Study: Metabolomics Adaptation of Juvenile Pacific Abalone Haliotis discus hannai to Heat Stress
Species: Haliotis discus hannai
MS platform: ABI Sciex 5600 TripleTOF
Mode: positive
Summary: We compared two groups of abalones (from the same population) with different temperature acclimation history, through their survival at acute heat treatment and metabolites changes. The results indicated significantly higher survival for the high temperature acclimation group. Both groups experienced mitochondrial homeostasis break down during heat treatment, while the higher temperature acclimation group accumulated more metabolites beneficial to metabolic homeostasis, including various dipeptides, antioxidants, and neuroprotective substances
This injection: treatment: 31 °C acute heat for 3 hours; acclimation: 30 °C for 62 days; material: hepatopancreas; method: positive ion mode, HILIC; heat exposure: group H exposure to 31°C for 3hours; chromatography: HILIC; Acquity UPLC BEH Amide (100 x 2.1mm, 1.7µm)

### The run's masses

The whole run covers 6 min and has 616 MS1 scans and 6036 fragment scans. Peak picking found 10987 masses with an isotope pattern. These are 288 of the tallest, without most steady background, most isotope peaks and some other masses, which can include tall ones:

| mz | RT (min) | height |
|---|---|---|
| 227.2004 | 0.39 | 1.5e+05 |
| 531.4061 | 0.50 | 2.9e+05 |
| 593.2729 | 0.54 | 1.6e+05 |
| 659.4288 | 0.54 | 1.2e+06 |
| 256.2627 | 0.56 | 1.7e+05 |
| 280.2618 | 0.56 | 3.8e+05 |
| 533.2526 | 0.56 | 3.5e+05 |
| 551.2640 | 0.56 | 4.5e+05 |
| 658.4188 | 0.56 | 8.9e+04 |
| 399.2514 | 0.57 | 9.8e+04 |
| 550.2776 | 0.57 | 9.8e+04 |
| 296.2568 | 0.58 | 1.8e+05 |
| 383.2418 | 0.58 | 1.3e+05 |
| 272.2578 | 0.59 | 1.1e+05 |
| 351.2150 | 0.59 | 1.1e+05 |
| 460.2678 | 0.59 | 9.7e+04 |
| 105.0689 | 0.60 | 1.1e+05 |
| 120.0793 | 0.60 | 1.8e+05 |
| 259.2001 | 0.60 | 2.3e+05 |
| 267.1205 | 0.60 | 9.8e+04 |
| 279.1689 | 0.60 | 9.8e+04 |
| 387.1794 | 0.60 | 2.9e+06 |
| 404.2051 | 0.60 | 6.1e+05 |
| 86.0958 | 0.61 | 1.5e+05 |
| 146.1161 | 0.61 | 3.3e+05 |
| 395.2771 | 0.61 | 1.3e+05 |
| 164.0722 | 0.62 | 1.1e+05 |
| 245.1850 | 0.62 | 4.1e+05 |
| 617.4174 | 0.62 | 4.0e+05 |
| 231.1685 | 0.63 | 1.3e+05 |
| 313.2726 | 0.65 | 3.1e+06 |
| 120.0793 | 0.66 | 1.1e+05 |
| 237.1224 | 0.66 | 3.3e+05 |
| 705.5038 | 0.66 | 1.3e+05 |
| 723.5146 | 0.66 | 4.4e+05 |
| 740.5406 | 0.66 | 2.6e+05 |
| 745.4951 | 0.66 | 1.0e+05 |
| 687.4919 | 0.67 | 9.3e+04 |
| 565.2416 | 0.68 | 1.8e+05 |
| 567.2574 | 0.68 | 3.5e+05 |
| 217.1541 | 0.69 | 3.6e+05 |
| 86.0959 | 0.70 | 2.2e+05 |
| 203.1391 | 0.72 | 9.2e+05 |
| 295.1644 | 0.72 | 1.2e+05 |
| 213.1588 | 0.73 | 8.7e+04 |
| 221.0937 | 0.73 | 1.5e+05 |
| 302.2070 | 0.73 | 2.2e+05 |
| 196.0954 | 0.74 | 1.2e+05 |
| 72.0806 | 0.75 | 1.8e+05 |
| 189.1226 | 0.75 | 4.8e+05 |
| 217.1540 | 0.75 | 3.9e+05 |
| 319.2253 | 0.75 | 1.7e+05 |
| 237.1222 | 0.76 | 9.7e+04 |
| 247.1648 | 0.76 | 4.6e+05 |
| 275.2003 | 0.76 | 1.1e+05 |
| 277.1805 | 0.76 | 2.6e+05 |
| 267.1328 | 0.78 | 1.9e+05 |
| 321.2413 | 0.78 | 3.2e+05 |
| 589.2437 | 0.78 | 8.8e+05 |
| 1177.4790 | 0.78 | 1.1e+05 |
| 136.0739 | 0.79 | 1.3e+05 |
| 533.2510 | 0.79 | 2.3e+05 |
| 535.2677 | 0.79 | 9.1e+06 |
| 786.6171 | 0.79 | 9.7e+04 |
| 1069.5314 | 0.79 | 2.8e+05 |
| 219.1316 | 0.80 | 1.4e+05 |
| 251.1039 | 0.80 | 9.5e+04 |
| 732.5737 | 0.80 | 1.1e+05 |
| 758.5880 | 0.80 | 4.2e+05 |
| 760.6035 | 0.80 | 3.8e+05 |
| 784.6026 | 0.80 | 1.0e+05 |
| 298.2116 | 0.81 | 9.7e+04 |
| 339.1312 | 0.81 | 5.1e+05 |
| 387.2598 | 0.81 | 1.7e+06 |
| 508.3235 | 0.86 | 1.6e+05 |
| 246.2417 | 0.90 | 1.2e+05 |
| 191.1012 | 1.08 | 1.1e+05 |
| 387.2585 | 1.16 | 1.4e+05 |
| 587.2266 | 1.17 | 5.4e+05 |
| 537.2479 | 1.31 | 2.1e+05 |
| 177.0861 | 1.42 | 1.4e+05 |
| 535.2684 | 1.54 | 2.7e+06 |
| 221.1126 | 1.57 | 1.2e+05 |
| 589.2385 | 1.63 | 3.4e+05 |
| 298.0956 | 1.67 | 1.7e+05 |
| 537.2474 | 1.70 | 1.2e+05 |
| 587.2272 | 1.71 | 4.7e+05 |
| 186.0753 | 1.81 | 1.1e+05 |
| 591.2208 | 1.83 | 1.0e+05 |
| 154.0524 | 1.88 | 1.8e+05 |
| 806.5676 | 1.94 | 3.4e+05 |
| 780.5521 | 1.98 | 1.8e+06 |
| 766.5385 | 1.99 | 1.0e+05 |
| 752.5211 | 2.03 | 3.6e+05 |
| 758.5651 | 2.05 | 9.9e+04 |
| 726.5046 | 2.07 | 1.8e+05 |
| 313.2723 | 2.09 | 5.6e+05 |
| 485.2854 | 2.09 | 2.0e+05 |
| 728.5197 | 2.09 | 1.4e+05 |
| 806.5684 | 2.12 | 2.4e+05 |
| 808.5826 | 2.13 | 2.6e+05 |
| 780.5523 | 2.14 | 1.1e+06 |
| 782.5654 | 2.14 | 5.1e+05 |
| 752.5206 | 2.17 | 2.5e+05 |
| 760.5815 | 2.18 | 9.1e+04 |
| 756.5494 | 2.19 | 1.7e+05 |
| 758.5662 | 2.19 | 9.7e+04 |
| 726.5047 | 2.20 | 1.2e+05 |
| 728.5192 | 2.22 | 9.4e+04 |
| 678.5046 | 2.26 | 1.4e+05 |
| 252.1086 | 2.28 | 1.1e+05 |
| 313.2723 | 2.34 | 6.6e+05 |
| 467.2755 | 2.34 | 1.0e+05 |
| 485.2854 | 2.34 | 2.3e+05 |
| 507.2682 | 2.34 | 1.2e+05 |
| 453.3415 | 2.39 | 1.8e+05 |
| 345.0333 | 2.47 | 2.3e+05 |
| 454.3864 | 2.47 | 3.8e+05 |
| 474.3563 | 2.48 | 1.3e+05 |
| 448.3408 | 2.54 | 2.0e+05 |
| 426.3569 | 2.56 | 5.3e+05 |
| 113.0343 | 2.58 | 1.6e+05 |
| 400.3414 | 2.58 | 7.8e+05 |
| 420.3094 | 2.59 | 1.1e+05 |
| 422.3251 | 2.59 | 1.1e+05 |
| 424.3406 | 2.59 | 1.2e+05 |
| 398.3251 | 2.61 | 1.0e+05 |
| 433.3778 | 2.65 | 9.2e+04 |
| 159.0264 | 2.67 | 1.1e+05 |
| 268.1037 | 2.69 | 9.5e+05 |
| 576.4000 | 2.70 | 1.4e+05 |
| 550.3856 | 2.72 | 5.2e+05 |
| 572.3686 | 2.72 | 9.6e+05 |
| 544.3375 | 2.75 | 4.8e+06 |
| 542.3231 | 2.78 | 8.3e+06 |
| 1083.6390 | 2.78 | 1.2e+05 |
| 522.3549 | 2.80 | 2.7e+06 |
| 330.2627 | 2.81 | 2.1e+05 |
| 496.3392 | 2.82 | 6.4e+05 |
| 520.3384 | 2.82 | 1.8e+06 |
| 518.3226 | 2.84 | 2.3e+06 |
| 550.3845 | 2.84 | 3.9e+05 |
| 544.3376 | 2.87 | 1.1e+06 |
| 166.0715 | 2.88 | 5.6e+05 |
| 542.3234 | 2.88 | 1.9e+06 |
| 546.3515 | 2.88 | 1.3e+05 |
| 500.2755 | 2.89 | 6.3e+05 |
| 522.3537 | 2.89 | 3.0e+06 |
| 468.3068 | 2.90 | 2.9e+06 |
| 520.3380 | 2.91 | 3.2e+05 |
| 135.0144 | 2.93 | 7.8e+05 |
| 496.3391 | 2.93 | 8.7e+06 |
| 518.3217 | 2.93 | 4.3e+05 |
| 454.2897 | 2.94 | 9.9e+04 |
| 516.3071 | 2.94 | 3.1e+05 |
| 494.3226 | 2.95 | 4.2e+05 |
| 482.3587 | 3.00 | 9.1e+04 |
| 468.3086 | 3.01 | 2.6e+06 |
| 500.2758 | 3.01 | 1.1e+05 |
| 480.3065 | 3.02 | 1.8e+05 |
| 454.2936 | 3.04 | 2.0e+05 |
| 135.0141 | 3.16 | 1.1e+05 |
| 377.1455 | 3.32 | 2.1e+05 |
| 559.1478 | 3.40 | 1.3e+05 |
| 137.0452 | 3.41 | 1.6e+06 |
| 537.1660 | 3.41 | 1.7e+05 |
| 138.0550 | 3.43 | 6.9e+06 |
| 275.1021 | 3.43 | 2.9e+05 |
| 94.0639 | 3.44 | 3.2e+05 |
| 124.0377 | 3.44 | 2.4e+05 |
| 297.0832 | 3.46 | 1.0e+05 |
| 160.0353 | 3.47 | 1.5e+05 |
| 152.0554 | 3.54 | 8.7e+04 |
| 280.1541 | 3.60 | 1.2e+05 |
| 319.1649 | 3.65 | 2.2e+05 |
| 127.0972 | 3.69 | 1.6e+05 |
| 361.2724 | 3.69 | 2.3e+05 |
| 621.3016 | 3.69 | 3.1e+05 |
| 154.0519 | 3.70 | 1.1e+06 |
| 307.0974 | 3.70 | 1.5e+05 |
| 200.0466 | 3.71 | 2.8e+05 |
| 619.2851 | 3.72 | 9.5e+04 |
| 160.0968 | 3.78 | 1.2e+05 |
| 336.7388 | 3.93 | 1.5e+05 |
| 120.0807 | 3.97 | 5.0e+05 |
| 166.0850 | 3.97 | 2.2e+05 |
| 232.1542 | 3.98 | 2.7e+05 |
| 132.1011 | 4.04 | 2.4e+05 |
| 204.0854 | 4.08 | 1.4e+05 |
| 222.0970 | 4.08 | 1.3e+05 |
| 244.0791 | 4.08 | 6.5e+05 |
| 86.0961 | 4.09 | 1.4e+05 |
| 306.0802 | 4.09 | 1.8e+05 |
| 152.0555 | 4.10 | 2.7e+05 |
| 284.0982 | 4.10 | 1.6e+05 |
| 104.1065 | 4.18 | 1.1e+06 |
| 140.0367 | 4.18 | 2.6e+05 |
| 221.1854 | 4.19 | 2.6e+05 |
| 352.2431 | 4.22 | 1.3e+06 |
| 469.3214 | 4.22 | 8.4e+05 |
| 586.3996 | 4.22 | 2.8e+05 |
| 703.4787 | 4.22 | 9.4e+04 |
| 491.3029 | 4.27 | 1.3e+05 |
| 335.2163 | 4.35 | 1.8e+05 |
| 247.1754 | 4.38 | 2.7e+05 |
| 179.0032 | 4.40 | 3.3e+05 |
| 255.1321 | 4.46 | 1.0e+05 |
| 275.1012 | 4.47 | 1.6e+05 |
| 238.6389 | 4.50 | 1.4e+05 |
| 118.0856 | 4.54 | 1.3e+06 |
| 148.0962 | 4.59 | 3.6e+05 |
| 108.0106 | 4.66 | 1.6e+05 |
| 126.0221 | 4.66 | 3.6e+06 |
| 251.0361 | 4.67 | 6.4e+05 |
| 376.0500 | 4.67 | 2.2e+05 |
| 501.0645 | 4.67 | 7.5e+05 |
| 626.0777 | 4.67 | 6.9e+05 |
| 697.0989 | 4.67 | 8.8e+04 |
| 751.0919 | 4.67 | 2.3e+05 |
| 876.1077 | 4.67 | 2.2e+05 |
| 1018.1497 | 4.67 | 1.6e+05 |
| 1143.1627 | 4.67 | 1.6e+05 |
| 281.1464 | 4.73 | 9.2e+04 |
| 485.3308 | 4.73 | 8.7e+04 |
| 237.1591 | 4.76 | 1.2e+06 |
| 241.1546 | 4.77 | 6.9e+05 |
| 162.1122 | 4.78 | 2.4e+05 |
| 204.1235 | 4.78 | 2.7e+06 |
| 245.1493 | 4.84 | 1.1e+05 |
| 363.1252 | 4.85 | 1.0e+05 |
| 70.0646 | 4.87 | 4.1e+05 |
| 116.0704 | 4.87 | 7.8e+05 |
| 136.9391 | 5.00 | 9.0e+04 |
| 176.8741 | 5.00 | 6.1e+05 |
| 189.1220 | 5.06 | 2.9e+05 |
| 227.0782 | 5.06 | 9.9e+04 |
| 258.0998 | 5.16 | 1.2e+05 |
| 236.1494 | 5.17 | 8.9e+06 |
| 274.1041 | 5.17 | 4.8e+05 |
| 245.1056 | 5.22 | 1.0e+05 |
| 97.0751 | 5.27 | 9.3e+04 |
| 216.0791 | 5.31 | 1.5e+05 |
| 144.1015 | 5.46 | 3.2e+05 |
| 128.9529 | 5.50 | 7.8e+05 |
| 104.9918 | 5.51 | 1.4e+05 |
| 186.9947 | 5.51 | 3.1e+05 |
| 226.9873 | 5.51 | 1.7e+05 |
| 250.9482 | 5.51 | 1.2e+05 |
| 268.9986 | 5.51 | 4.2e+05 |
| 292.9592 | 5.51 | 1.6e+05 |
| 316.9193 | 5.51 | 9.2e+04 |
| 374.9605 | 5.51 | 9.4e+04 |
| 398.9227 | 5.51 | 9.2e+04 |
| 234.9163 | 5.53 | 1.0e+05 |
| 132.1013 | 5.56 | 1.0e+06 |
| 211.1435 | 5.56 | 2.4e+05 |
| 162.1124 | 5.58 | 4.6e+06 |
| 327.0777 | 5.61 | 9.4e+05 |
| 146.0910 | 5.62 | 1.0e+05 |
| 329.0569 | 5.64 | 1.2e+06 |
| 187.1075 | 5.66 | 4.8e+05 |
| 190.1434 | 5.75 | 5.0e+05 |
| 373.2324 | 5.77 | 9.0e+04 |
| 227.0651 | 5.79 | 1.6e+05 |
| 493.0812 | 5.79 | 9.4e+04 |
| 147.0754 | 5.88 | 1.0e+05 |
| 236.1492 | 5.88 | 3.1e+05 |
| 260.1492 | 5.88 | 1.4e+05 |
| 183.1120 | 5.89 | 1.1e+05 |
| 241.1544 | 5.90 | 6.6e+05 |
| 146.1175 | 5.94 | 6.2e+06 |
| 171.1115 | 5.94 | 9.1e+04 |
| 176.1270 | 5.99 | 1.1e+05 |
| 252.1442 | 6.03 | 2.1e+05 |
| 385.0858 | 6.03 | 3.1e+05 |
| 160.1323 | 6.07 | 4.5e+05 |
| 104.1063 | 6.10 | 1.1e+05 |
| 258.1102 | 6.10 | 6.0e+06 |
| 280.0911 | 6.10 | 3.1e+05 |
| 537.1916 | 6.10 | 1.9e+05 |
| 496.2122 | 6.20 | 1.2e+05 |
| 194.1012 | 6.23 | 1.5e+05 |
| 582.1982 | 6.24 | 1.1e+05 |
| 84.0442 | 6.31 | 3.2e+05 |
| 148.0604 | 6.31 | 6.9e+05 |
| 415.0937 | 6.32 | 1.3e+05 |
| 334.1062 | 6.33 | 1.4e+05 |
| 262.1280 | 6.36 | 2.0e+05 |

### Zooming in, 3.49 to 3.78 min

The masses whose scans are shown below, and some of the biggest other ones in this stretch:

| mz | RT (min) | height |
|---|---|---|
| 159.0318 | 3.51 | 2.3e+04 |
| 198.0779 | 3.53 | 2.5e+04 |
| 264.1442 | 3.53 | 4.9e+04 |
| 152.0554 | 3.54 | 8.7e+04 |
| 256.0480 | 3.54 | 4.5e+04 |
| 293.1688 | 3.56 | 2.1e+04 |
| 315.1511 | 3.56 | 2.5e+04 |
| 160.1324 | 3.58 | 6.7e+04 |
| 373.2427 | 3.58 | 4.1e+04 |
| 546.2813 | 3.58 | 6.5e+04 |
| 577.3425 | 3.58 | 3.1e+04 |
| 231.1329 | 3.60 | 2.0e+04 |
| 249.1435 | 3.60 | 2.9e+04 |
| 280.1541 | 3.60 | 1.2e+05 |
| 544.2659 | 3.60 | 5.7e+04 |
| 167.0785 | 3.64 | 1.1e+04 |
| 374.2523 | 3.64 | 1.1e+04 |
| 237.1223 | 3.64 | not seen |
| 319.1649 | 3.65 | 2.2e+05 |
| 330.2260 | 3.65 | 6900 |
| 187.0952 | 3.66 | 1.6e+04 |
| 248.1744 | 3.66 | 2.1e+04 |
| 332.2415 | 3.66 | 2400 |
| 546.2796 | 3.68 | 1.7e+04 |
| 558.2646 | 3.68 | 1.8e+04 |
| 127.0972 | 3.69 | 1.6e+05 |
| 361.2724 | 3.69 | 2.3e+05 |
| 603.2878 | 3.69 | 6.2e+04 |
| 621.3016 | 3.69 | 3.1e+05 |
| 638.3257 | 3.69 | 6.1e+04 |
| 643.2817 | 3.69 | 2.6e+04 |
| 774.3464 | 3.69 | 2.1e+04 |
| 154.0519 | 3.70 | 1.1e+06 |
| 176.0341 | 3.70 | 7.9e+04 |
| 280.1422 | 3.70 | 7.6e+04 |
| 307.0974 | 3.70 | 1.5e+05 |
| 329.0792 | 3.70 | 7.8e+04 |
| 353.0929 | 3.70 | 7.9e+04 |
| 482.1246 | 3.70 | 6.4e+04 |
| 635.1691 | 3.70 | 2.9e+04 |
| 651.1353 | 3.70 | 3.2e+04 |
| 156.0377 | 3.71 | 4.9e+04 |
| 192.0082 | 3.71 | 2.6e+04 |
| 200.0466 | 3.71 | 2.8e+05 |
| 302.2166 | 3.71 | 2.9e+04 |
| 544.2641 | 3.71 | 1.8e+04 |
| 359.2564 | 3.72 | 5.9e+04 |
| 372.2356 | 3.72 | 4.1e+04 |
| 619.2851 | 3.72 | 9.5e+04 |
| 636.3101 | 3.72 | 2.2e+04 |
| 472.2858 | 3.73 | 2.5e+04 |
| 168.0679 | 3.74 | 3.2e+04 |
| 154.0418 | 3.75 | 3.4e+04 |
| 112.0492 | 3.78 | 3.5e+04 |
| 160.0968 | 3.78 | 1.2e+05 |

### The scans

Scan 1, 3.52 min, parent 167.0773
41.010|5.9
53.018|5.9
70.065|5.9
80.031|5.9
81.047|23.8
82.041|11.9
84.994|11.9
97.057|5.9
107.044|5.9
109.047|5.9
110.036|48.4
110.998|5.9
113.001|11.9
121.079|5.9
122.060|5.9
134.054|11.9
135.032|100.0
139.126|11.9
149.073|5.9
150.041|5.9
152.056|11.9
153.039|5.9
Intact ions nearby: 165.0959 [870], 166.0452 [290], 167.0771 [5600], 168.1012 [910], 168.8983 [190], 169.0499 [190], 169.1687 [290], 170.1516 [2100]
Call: Unassigned.

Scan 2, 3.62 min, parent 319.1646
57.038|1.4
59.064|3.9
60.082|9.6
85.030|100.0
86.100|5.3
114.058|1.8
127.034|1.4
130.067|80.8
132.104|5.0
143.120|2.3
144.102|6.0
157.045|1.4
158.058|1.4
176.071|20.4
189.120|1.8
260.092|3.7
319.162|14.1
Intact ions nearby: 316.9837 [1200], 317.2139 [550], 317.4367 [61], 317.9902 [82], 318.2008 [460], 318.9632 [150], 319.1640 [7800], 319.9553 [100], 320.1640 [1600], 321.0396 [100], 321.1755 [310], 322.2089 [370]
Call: [M+H]+ of C17H22N2O4; best candidate, uncertain: C[N+](C)(C)CC(CC(=O)[O-])OC(=O)Cc1c[nH]c2ccccc12. Confidence 0.61. Class: Indoles and derivatives.
Possible structures for C17H22N2O4 [M+H]+ (probability): C[N+](C)(C)CC(CC(=O)[O-])OC(=O)Cc1c[nH]c2ccccc12 0.61; other 0.39
Annotated peaks: 176.071 = C10H10NO2+; 144.102 = C7H14NO2+; 132.104 = C6H14NO2+; 130.067 = C9H8N+; 85.030 = C4H5O2+; 60.082 = C3H10N+

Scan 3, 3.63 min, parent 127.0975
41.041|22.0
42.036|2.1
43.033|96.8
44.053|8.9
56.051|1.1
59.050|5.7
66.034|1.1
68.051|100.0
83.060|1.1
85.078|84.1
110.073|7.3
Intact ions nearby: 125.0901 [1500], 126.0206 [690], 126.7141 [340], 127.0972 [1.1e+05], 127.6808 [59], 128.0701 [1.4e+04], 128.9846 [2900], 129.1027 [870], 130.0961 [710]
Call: C5H11N4+; most likely C5H10N4 as [M+H]+. No structure assigned. Confidence 0.98. Class: Organonitrogen compounds.
Possible structures for C5H10N4 [M+H]+ (probability): 2-(3-cyanopropyl)guanidine, N#CCCCN=C(N)N 0.41; CC1CC=NN1C(=N)N (in silico) 0.03; other 0.56
Annotated peaks: 110.073 = C5H8N3+ (NH3 lost); 85.078 = C4H9N2+ (CH2N2 lost); 68.051 = C4H6N+ (CH5N3 lost)

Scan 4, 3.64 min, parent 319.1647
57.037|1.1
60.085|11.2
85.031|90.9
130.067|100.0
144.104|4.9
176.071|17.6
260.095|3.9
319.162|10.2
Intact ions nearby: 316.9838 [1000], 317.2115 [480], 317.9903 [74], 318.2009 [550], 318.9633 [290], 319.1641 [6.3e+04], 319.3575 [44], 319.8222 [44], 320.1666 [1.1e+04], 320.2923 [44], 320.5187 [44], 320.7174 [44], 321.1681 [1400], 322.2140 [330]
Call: [M+H]+ of C17H22N2O4; best candidate, uncertain: C[N+](C)(C)CC(CC(=O)[O-])OC(=O)Cc1c[nH]c2ccccc12. Confidence 0.63.
Possible structures for C17H22N2O4 [M+H]+ (probability): C[N+](C)(C)CC(CC(=O)[O-])OC(=O)Cc1c[nH]c2ccccc12 0.63; other 0.37
Annotated peaks: 176.071 = C10H10NO2+; 144.104 = C7H14NO2+; 130.067 = C9H8N+

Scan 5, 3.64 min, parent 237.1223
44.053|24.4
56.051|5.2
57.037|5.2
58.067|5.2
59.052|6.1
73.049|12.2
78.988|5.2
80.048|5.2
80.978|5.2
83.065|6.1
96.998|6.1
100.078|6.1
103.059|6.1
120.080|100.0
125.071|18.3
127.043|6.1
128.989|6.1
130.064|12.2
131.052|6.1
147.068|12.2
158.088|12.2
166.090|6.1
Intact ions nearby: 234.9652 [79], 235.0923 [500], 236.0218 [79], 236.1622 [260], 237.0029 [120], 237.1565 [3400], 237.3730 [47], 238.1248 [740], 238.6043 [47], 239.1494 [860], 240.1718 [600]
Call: C12H17N2O3+; most likely C12H16N2O3 as [M+H]+. No structure assigned. Confidence 0.79. Class: Carboxylic acids and derivatives.
Possible structures for C12H16N2O3 [M+H]+ (probability): Ala-phe, CC(N)C(=O)NC(Cc1ccccc1)C(=O)O 0.14; beta-Ala-Phe, NCCC(=O)NC(Cc1ccccc1)C(=O)O 0.06; other 0.80
Annotated peaks: 131.052 = C9H7O+; 125.071 = C6H9N2O+; 120.080 = C8H10N+; 100.078 = C5H10NO+; 58.067 = C3H8N+; 56.051 = C3H6N+

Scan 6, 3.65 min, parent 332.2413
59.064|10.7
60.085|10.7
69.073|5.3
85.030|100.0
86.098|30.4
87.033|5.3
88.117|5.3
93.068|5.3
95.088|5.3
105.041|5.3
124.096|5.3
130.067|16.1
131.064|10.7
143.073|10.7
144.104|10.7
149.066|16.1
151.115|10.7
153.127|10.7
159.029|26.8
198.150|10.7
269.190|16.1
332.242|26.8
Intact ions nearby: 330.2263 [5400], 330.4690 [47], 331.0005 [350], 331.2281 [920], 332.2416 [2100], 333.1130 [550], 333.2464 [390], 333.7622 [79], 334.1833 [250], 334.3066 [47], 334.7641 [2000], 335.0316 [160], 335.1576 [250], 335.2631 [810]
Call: acylcarnitine; CAR 10:0;O; C17H33NO5; [M+H]+. Only the carbons, unsaturation and extra oxygens of the chain are known.
Annotated peaks: 332.242 = C17H34NO5+ (precursor); 198.150 = C11H20NO2+; 159.029 = C6H7O5+; 153.127 = C10H17O+; 144.104 = C7H14NO2+; 130.067 = C9H8N+; 95.088 = C7H11+; 86.098 = C5H12N+; 85.030 = C4H5O2+

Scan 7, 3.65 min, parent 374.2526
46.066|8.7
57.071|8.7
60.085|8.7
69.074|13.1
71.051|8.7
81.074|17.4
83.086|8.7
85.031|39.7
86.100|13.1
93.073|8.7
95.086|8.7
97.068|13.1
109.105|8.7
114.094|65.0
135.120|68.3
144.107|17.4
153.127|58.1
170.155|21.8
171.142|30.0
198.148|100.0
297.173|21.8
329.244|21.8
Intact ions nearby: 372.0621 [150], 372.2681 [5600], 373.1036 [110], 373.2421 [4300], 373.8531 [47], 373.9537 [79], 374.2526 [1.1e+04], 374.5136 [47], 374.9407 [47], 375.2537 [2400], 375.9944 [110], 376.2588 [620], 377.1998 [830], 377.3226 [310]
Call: Low-mass fragments fit 95.086 C7H11+, 83.086 C6H11+, 71.051 C4H7O+, 57.071 C4H9+, 46.066 C2H8N+.

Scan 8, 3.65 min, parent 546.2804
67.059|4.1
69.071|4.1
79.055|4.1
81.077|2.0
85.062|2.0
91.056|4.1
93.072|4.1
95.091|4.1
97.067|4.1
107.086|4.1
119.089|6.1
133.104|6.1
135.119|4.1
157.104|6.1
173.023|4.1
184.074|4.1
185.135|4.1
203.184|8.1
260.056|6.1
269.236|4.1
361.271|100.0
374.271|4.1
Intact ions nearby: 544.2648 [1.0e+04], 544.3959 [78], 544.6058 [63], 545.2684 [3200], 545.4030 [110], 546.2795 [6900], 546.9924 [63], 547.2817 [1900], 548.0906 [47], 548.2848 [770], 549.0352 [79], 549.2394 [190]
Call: Best ion formula, uncertain: C26H45NO9P+. Confidence 0.81.
Annotated peaks: 374.271 = C23H36NO3+; 185.135 = C14H17+; 184.074 = C5H15NO4P+; 173.023 = C3H10O6P+; 157.104 = C12H13+; 135.119 = C10H15+; 107.086 = C8H11+; 97.067 = C6H9O+; 93.072 = C7H9+; 91.056 = C7H7+; 79.055 = C6H7+; 69.071 = C5H9+

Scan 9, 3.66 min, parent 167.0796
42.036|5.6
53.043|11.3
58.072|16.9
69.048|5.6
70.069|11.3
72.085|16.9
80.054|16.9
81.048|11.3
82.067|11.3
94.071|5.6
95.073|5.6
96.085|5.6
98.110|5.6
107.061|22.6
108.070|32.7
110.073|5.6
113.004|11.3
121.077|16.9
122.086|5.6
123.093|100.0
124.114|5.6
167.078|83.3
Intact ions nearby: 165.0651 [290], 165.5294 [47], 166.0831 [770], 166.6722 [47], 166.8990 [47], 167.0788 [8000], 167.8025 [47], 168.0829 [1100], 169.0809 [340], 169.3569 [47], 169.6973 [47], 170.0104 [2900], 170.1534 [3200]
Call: Low-mass fragments fit 82.067 C5H8N+.

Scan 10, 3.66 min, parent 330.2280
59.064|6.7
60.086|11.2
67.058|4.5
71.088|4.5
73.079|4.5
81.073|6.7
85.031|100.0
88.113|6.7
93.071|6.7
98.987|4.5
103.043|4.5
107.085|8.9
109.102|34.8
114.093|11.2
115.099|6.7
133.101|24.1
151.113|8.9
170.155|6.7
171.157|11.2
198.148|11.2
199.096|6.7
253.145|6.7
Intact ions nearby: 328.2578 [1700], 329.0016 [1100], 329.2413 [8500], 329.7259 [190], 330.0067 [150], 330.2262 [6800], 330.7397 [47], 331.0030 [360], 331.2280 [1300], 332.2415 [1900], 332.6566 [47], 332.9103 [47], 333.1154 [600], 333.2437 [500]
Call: Composition C17H32NO5+; not identified further. Some main peaks are unassigned, so the spectrum may be mixed.

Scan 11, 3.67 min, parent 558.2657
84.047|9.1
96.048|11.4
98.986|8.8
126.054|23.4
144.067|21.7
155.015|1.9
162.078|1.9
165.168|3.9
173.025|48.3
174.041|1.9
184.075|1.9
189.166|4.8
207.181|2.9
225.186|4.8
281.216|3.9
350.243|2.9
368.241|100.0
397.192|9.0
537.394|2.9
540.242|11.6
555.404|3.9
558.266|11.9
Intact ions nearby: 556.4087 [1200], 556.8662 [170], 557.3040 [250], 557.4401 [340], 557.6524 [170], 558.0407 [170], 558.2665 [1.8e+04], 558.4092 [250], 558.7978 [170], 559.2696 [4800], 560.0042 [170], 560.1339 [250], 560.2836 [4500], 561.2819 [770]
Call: Candidate ion formulas, none certain: C28H41NNaO9+ 0.15.

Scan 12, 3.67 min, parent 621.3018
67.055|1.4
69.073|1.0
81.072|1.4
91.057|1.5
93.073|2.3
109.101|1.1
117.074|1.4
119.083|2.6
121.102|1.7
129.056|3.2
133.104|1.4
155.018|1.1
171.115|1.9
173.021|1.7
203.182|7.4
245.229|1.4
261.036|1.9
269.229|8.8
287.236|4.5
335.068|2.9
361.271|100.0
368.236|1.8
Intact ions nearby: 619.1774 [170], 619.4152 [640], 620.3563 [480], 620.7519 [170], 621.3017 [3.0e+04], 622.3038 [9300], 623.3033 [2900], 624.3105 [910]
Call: Likely the lipid LPI 20:4 (C29H49O12P, [M+H]+). Confidence 0.84.
Annotated peaks: 269.229 = C20H29+; 203.182 = C15H23+

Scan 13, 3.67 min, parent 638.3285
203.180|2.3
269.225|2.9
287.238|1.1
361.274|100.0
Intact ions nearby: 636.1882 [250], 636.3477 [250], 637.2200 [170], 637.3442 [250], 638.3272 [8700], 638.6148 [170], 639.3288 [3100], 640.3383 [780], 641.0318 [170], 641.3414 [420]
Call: Comes out with scan 12, and together they fit one molecule, C29H49O12P, as [M+H]+ there and [M+NH4]+ here. A weak lead: LPI 20:4, C29H49O12P, [M+NH4]+. Confidence 0.54.
Annotated peaks: 361.274 = C23H37O3+

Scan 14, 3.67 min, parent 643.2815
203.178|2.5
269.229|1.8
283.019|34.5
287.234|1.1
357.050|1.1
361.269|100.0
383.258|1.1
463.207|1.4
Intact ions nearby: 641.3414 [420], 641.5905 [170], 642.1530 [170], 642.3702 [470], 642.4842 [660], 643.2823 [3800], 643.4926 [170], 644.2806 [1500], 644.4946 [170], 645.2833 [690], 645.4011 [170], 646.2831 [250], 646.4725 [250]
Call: Appears at about the same time as scan 12, and the two masses fit one molecule, C29H49O12P, as [M+H]+ there and [M+Na]+ here. Likely the lipid LPI 20:4 (C29H49O12P, [M+Na]+). This ion alone may not settle the call. Confidence 0.80.

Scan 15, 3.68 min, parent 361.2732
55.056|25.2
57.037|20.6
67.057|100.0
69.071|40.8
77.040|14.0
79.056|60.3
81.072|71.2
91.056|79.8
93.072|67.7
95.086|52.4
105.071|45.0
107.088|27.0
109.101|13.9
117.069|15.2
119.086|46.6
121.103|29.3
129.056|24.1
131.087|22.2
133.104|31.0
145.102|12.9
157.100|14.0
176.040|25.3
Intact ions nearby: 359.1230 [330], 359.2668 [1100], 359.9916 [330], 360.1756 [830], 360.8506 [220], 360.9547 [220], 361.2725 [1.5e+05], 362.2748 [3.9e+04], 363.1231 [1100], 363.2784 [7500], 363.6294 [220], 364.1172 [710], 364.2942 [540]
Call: Comes out with scan 12, which has this ion among its fragments, so it may be a piece formed before the scan. Without that clue: Composition C23H37O3+; not identified further. May be an in-source fragment. Confidence 1.00.
Annotated peaks: 145.102 = C11H13+; 131.087 = C10H11+; 129.056 = C6H9O3+; 121.103 = C9H13+; 119.086 = C9H11+; 109.101 = C8H13+; 107.088 = C8H11+; 105.071 = C8H9+; 95.086 = C7H11+; 93.072 = C7H9+; 91.056 = C7H7+; 81.072 = C6H9+; 79.056 = C6H7+; 77.040 = C6H5+; 69.071 = C5H9+

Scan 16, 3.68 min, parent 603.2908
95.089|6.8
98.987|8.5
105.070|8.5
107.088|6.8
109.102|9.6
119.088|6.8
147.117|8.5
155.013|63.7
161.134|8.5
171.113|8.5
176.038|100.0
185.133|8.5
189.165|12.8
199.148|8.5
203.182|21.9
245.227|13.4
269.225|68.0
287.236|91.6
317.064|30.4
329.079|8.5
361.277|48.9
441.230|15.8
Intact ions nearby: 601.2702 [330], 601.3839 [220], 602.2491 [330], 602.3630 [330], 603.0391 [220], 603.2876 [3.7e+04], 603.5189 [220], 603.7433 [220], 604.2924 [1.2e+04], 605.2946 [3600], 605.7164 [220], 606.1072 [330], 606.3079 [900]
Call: Best ion formula, uncertain: C29H48O11P+.

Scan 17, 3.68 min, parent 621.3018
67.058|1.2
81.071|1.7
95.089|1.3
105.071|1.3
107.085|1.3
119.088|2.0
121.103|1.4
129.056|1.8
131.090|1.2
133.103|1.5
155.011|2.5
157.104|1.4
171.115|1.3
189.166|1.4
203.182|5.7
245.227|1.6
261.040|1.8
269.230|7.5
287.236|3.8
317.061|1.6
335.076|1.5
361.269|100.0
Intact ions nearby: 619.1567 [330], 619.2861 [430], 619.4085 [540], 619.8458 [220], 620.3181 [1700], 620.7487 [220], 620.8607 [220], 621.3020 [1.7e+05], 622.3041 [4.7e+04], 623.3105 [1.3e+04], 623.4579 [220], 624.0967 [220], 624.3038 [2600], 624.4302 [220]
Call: Likely the lipid LPI 20:4 (C29H49O12P, [M+H]+). Confidence 0.85.
Annotated peaks: 269.230 = C20H29+; 203.182 = C15H23+

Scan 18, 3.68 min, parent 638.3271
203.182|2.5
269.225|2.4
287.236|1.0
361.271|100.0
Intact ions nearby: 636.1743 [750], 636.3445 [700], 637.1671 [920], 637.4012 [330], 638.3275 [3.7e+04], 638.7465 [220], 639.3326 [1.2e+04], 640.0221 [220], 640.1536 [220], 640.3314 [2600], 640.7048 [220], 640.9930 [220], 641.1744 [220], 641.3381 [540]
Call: Elutes with scan 12, and together they fit one molecule, C29H49O12P, as [M+H]+ there and [M+NH4]+ here. A weak lead: LPI 20:4, C29H49O12P, [M+NH4]+. Confidence 0.54.

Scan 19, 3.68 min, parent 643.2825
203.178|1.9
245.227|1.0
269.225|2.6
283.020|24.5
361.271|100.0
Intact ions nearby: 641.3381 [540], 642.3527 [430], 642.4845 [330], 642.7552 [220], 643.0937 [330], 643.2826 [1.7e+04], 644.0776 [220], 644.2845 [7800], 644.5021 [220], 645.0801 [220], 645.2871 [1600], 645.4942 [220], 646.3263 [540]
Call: Elutes with scan 12, and together they fit one molecule, C29H49O12P, as [M+H]+ there and [M+Na]+ here. Likely the lipid LPI 20:4 (C29H49O12P, [M+Na]+). This ion alone may not settle the call. Confidence 0.80.

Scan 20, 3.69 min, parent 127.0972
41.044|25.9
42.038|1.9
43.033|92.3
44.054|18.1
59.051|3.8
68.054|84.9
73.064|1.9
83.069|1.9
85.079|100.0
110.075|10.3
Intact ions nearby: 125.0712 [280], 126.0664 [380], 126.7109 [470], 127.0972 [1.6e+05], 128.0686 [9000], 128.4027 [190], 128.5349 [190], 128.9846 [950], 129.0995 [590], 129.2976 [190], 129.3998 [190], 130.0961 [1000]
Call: Composition C5H11N4+; not identified further. This scan alone may not settle the call. Some main peaks are unassigned, so the spectrum may be mixed.

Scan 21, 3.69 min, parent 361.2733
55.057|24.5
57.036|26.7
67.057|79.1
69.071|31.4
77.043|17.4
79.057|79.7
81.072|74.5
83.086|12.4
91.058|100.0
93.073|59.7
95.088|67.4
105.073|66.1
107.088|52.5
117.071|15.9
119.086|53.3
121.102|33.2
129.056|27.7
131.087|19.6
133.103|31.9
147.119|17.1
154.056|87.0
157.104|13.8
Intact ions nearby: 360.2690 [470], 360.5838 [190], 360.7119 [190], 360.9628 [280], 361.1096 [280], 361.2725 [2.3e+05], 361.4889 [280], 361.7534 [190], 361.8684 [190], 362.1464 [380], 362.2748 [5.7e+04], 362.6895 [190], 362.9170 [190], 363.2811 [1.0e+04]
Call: Comes out with scan 12, which has this ion among its fragments, so it may be a piece formed before the scan. Without that clue: Best ion formula, uncertain: C23H37O3+. May be an in-source fragment. Some main peaks are unassigned, so the spectrum may be mixed.

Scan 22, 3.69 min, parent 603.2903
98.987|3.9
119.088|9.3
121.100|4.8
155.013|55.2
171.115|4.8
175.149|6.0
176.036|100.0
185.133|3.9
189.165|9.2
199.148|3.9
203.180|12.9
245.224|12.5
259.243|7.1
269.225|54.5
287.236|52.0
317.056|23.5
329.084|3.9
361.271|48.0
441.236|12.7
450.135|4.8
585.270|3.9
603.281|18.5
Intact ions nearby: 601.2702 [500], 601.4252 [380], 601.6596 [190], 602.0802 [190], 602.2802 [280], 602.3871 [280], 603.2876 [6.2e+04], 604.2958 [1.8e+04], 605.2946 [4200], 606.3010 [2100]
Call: Best ion formula, uncertain: C29H48O11P+.

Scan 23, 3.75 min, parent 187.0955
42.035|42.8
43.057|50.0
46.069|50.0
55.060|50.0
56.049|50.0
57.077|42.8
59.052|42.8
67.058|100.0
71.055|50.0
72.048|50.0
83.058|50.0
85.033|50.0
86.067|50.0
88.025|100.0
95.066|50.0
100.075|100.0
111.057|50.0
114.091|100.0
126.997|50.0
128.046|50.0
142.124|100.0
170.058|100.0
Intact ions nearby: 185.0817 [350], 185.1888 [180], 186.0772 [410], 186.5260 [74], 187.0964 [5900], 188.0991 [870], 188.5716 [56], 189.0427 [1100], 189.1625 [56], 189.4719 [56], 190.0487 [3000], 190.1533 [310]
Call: Best ion formula, uncertain: C9H15O4+. The call may need more than this one scan. Some main peaks are unassigned, so the spectrum may be mixed.

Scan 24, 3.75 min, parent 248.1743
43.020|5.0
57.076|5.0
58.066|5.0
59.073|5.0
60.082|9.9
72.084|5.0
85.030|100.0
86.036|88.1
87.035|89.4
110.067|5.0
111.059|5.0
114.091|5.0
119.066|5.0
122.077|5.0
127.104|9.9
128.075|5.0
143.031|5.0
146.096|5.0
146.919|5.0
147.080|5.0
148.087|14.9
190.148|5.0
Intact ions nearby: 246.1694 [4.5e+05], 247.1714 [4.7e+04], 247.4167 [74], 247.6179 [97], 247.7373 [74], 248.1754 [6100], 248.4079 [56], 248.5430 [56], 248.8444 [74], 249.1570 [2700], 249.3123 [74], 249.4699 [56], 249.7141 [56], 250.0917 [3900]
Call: Low-mass fragments fit 60.082 C3H10N+.

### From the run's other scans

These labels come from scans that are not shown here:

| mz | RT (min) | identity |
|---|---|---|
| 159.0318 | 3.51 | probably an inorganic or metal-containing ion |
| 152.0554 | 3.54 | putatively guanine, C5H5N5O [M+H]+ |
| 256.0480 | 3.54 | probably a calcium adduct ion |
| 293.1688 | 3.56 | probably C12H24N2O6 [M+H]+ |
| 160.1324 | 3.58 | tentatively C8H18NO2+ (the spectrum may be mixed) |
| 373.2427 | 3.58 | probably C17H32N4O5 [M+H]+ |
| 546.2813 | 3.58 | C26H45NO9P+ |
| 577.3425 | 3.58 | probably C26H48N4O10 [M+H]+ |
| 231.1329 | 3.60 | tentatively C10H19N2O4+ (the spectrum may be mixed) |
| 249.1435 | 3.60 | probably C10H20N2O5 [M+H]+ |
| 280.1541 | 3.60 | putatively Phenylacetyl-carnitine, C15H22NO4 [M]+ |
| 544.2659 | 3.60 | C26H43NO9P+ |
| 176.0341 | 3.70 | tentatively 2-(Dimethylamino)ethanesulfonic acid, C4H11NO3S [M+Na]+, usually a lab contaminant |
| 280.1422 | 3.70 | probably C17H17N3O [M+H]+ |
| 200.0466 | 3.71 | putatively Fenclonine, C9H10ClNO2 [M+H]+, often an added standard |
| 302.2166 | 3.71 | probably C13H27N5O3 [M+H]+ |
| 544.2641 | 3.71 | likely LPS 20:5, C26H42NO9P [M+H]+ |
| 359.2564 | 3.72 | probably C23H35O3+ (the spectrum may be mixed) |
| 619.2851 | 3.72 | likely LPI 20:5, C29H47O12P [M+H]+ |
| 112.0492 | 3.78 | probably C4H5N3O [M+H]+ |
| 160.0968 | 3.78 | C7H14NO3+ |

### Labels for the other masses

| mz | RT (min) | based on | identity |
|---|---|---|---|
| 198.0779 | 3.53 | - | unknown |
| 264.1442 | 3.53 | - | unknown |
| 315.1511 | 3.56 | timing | probably [M+Na]+ of the molecule that gives 293.1688 (C12H24N2O6) |
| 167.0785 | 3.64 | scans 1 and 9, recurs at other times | unknown (perhaps background, or a peak's tail) |
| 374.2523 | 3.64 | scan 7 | unknown |
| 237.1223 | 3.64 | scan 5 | probably C12H16N2O3 [M+H]+ (not in the survey scan, so doubtful) |
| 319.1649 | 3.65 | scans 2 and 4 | tentatively C[N+](C)(C)CC(CC(=O)[O-])OC(=O)Cc1c[nH]c2ccccc12, C17H22N2O4 [M+H]+ |
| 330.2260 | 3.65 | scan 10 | probably C17H32NO5+ (the spectrum may be mixed) |
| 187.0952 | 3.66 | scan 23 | tentatively C9H15O4+ (the spectrum may be mixed) |
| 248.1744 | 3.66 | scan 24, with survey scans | probably an isotope peak of 246.1696 |
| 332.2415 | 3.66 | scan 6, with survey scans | probably an isotope peak of 330.2459, and not the ion that its scan alone suggests |
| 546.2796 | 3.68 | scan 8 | tentatively C26H45NO9P+ |
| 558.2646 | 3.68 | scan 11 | unknown |
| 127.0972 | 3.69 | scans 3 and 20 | probably C5H10N4 [M+H]+ |
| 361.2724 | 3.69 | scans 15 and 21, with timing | C23H37O3+, probably an in-source fragment of the molecule that gives 621.3016 (likely LPI 20:4) |
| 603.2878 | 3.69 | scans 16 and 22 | tentatively C29H48O11P+ |
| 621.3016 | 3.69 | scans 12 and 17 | likely LPI 20:4, C29H49O12P [M+H]+ |
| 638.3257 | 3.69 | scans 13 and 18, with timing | probably [M+NH4]+ of the molecule that gives 621.3016 (likely LPI 20:4) |
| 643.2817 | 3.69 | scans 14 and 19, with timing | probably [M+Na]+ of the molecule that gives 621.3016 (likely LPI 20:4) |
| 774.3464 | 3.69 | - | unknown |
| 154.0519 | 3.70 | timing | probably [M+H]+ of the molecule that gives 176.0341 (tentatively 2-(Dimethylamino)ethanesulfonic acid), usually a lab contaminant |
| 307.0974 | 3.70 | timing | probably [2M+H]+ of the molecule that gives 176.0341 (tentatively 2-(Dimethylamino)ethanesulfonic acid), usually a lab contaminant |
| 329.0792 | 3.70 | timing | probably [2M+Na]+ of the molecule that gives 176.0341 (tentatively 2-(Dimethylamino)ethanesulfonic acid), usually a lab contaminant |
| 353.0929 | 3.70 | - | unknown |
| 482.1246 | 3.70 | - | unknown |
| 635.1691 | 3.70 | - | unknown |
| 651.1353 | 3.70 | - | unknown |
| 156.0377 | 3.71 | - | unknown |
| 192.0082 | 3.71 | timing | probably [M+K]+ of the molecule that gives 176.0341 (tentatively 2-(Dimethylamino)ethanesulfonic acid), usually a lab contaminant |
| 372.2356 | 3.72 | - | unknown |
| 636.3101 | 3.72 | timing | probably [M+NH4]+ of the molecule that gives 619.2851 (likely LPI 20:5) |
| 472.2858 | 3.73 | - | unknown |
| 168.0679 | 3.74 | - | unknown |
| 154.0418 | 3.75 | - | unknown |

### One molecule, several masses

- At 3.56 min, 2 masses probably come from one molecule, C12H24N2O6: 293.1688 [M+H]+ and 315.1511 [M+Na]+.
- At 3.69 min, 4 masses probably come from one molecule, likely LPI 20:4 (C29H49O12P): 621.3016 [M+H]+, 643.2817 [M+Na]+, 638.3257 [M+NH4]+ and 361.2724 fragment.
- At 3.70 min, 5 masses probably come from one molecule, tentatively 2-(Dimethylamino)ethanesulfonic acid (C4H11NO3S), usually a lab contaminant: 176.0341 [M+Na]+, 154.0519 [M+H]+, 192.0082 [M+K]+, 307.0974 [2M+H]+ and 329.0792 [2M+Na]+.
- At 3.72 min, 2 masses probably come from one molecule, likely LPI 20:5 (C29H47O12P): 619.2851 [M+H]+ and 636.3101 [M+NH4]+.